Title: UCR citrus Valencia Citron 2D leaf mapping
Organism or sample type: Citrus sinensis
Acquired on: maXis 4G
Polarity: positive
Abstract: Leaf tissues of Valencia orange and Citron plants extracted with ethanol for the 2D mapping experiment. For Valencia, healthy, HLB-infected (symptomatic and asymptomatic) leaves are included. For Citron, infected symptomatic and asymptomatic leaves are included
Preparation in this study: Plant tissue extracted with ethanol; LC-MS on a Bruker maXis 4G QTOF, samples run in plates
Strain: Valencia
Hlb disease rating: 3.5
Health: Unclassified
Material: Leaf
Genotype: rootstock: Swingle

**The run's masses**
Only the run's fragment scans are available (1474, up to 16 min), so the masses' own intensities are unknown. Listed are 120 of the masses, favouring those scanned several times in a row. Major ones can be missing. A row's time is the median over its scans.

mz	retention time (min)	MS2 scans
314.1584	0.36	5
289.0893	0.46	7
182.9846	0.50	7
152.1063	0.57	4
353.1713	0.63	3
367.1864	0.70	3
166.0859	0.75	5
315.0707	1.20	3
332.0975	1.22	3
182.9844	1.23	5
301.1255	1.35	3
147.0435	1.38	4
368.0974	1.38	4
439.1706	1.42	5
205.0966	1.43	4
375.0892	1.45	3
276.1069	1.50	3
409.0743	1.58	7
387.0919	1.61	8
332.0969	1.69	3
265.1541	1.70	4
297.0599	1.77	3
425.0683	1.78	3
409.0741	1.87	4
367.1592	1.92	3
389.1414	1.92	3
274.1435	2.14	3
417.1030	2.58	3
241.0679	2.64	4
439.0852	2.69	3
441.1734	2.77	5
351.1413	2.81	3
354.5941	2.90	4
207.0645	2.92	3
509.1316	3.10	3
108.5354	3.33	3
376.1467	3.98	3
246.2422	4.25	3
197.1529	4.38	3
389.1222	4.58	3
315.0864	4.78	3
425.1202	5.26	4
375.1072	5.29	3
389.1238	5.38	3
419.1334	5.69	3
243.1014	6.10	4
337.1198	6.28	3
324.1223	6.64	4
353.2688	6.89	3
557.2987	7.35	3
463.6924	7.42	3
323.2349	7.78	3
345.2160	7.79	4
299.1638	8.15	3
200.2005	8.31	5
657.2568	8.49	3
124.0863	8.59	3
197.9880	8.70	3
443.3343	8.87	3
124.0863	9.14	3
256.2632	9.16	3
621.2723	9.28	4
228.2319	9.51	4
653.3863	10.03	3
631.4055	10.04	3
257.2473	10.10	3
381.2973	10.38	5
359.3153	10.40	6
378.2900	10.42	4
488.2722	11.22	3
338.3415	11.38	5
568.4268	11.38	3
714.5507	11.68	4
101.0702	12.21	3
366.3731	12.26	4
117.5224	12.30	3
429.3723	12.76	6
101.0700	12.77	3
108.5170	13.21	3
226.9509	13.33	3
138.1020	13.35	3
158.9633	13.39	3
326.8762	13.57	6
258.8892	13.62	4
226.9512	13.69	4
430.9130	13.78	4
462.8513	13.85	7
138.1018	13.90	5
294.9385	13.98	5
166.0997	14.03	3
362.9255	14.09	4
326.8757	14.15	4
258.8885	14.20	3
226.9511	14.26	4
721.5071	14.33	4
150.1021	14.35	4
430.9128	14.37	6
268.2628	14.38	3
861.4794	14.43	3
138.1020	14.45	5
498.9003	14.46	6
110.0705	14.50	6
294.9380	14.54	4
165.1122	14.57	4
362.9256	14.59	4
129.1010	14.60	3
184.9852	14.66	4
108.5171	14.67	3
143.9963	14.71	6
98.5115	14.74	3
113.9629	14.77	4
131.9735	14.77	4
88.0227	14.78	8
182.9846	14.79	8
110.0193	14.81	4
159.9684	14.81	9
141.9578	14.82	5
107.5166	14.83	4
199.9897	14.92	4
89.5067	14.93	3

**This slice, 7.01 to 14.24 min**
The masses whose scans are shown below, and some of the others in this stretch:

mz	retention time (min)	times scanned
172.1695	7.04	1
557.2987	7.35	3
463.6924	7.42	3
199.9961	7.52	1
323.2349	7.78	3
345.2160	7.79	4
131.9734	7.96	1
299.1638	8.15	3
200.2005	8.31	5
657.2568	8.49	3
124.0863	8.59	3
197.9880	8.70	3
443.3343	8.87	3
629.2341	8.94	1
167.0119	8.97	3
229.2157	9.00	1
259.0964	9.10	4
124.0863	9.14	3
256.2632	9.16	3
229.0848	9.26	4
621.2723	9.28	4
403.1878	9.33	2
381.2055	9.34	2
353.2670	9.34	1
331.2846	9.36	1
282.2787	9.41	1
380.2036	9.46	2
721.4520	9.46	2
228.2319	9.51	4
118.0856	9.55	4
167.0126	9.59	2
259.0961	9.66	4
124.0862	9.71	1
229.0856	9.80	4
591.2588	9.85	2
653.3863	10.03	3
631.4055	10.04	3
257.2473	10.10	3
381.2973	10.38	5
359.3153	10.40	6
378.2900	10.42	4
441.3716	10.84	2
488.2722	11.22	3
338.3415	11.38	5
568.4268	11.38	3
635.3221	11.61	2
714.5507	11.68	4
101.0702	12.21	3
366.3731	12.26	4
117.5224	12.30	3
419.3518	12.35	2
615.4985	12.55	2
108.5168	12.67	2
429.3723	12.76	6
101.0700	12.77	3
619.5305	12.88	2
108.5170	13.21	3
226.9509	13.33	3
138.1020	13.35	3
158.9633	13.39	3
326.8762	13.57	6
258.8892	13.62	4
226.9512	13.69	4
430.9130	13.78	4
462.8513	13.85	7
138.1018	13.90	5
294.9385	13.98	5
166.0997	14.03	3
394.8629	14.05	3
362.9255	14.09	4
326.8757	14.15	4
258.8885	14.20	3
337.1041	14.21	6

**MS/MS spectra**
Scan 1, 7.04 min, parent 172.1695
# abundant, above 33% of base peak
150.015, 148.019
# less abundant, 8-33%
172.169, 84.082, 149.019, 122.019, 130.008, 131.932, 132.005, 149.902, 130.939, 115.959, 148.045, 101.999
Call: Ion formula probably C10H22NO+. Some main peaks are unassigned, so the spectrum may be mixed.

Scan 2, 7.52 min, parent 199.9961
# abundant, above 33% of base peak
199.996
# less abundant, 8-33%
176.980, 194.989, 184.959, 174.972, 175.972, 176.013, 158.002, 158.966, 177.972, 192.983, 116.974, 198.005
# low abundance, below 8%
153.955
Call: Precursor loses C2H6O to 153.955.

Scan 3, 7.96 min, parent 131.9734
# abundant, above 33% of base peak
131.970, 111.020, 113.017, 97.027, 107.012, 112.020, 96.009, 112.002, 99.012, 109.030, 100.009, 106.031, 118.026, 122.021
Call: Unassigned.

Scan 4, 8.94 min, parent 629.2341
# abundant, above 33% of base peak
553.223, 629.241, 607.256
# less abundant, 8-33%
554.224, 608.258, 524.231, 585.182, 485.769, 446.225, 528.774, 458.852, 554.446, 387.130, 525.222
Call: Ion formula probably C35H34N4NaO6+. Another ion of the same compound would help confirm this.

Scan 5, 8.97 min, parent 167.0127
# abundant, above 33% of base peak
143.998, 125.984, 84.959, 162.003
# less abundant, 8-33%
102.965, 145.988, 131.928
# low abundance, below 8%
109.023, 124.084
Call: Likely calcium adduct ion: CaC5H7N2O2+. A better scan would help confirm this. Confidence 0.84.

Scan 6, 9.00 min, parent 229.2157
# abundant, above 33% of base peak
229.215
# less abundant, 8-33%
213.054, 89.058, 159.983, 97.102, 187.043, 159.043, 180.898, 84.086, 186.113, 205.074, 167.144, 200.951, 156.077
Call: Ion formula probably C14H29O2+.

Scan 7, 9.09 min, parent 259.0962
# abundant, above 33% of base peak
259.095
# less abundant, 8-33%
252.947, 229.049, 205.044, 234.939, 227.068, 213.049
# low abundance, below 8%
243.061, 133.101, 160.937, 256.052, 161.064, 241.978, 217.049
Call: Ion formula probably C15H15O4+.

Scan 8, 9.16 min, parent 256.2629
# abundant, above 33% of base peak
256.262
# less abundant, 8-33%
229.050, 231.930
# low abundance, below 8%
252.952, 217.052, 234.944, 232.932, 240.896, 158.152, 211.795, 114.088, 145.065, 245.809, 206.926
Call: Ion formula probably C16H34NO+. A better scan would help confirm this.

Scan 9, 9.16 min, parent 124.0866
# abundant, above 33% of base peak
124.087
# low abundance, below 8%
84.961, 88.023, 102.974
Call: Ion formula probably C6H10N3+.

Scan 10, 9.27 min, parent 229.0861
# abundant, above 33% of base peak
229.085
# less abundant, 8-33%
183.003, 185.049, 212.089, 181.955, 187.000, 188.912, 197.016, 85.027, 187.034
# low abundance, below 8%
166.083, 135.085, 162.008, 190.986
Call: Ion formula C14H13O3+; adduct and structure open. A better scan would help confirm this.

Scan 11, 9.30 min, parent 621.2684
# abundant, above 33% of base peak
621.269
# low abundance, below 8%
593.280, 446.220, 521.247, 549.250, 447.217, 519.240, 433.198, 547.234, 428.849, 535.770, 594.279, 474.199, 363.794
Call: No annotation.

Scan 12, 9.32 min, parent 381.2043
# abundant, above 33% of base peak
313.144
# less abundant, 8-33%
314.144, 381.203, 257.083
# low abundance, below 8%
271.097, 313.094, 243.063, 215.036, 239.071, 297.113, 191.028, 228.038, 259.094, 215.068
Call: Ion C24H29O4+, likely [M+H]+ of C24H28O4; structure open. Confidence 0.83. Class: Coumarins and derivatives.
Candidates for C24H28O4 [M+H]+, with the chance of each:
  Ponfolin, C=CC(C)(C)Oc1c2c(c(C(C)(C)C=C)c3oc(=O)ccc13)OC(C)(C)C=C2, p=48%
  Clausarin, C=CC(C)(C)c1cc2c(O)c3c(c(C(C)(C)C=C)c2oc1=O)OC(C)(C)C=C3, p=6%
  not listed, p=46%
Peaks:
  243.063 C14H11O4+
  257.083 C15H13O4+
  271.097 C16H15O4+
  313.144 C19H21O4+
  381.203 C24H29O4+ precursor

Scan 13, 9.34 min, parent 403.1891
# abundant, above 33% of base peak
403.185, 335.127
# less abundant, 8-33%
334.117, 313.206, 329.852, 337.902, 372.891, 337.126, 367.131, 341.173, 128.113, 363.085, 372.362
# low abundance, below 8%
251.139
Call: Elutes with scan 12, and together they fit one molecule, C24H28O4, as [M+H]+ there and [M+Na]+ here. So this ion is probably C24H28NaO4+.

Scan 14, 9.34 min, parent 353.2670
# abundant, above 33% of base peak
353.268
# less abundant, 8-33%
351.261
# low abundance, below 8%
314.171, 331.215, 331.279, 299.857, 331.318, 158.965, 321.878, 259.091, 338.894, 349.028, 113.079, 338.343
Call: Ion formula C19H38NaO4+; adduct and structure open. Another ion of the same compound would help confirm this.

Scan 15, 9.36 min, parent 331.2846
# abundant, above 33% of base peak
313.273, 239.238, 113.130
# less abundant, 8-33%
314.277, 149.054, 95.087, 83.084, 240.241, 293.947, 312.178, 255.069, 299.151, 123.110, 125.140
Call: Tentatively the lipid MG 16:0 (C19H38O4, [M+H]+). Some main peaks are unassigned, so the spectrum may be mixed.

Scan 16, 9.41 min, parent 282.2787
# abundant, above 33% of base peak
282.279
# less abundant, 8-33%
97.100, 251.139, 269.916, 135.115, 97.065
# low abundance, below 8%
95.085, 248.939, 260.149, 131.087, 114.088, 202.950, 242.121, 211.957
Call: Ion C18H36NO+, likely [M+H]+ of C18H35NO; structure open.

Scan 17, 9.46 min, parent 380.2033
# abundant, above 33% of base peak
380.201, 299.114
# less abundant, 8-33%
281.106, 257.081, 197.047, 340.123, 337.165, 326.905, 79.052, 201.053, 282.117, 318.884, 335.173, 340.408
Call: No confident match or formula.

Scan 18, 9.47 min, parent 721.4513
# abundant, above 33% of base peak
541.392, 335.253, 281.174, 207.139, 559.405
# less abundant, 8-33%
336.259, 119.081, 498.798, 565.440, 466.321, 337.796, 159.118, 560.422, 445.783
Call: Precursor loses C6H12O6 to 541.392. By mass alone: 159.118 C12H15+.

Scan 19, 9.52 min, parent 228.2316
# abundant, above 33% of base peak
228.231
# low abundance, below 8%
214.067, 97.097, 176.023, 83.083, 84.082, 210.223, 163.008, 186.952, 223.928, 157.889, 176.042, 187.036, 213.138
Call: Ion formula probably C14H30NO+. A better scan would help confirm this.

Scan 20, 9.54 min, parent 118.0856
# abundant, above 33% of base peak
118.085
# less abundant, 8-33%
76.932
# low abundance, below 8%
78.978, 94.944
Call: Ion formula probably C5H12NO2+.

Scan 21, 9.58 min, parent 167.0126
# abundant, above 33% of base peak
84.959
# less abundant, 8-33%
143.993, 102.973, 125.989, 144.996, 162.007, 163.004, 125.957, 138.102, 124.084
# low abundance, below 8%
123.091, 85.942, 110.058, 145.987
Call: Reads as inorganic or metal-containing ion. Confidence 0.80.

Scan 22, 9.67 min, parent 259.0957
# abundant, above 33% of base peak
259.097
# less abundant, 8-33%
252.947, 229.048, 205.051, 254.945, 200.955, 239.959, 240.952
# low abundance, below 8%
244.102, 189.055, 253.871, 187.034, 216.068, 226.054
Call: Ion formula probably C15H15O4+.

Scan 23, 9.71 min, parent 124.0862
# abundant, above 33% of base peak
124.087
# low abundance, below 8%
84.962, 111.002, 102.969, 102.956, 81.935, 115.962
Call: Ion C6H10N3+, likely [M+H]+ of C6H9N3; structure open.

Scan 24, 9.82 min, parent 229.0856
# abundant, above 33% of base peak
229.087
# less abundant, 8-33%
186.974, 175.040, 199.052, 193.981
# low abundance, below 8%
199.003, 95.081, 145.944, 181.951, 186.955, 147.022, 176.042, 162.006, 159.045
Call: Ion formula C14H13O3+; adduct and structure open. A better scan would help confirm this.

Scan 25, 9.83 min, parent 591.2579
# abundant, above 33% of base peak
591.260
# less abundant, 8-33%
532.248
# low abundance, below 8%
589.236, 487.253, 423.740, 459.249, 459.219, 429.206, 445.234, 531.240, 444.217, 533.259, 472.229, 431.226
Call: Precursor loses C2H4O2 to 531.240, C6H10O5 to 429.206.

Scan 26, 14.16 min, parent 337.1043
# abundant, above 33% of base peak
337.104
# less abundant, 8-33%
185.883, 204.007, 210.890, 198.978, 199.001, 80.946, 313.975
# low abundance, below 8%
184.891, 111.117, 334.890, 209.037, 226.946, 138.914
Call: By mass alone: 111.117 C8H15+.

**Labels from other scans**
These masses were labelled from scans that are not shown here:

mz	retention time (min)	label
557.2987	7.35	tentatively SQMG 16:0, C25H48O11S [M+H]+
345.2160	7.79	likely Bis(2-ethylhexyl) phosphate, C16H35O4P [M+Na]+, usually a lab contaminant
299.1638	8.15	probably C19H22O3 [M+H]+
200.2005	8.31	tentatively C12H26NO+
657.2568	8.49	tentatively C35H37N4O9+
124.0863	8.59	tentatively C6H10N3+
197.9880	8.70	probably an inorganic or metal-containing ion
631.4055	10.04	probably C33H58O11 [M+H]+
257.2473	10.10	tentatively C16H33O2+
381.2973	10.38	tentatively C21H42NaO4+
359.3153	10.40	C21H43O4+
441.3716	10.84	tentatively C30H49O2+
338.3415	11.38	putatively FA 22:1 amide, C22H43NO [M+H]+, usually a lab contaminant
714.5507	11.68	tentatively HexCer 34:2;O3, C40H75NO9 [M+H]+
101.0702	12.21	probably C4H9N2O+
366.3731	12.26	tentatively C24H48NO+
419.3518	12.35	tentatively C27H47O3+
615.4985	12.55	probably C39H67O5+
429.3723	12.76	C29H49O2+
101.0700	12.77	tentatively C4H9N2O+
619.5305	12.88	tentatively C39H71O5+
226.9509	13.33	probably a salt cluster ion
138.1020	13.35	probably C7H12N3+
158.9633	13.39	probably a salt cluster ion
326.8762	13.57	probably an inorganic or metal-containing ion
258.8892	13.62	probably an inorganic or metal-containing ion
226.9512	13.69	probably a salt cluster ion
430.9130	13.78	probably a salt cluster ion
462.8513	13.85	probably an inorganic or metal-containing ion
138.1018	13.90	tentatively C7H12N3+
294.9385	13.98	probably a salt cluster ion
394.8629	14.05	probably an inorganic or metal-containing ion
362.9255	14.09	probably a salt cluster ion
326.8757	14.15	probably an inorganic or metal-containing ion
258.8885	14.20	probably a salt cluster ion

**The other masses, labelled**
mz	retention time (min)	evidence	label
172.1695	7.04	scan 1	tentatively C10H22NO+ (the spectrum may be mixed)
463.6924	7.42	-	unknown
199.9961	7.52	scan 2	unknown
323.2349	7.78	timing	probably [M+H]+ of the molecule that gives 345.2160 (likely Bis(2-ethylhexyl) phosphate), usually a lab contaminant
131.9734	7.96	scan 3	unknown
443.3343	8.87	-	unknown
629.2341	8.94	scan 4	tentatively C35H34N4NaO6+
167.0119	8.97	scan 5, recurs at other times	probably a calcium adduct ion (perhaps background, or a peak's tail)
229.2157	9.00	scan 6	tentatively C14H29O2+
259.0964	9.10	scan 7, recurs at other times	tentatively C15H15O4+ (perhaps background, or a peak's tail)
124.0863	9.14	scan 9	tentatively C6H10N3+
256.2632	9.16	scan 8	tentatively C16H34NO+
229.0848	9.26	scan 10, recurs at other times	probably C14H13O3+ (perhaps background, or a peak's tail)
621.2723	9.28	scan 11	unknown
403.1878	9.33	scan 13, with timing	probably [M+Na]+ of the molecule that gives 381.2055 (C24H28O4)
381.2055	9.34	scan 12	probably C24H28O4 [M+H]+
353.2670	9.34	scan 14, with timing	probably [M+Na]+ of the molecule that gives 331.2846 (tentatively MG 16:0)
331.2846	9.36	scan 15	tentatively MG 16:0, C19H38O4 [M+H]+ (the spectrum may be mixed)
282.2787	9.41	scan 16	probably C18H35NO [M+H]+
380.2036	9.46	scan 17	unknown
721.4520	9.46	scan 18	unknown
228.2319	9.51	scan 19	tentatively C14H30NO+
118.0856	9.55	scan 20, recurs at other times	tentatively C5H12NO2+ (perhaps background, or a peak's tail)
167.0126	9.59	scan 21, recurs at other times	probably an inorganic or metal-containing ion (perhaps background, or a peak's tail)
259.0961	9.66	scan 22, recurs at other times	tentatively C15H15O4+ (perhaps background, or a peak's tail)
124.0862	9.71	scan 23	probably C6H9N3 [M+H]+
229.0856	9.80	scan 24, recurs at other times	probably C14H13O3+ (perhaps background, or a peak's tail)
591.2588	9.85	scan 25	unknown
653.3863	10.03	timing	probably [M+Na]+ of the molecule that gives 631.4055 (C33H58O11)
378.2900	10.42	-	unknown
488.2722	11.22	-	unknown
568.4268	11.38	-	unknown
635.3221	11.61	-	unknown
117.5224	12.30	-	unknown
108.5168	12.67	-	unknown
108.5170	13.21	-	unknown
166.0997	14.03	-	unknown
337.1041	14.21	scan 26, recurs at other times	unknown (perhaps background, or a peak's tail)

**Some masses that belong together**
- At 7.79 min, 2 masses probably come from one molecule, likely Bis(2-ethylhexyl) phosphate (C16H35O4P), usually a lab contaminant: 345.2160 [M+Na]+ and 323.2349 [M+H]+.
- At 9.34 min, 2 masses probably come from one molecule, C24H28O4: 381.2055 [M+H]+ and 403.1878 [M+Na]+.
- At 9.36 min, 2 masses probably come from one molecule, tentatively MG 16:0 (C19H38O4): 331.2846 [M+H]+ and 353.2670 [M+Na]+.
- At 10.04 min, 2 masses probably come from one molecule, C33H58O11: 631.4055 [M+H]+ and 653.3863 [M+Na]+.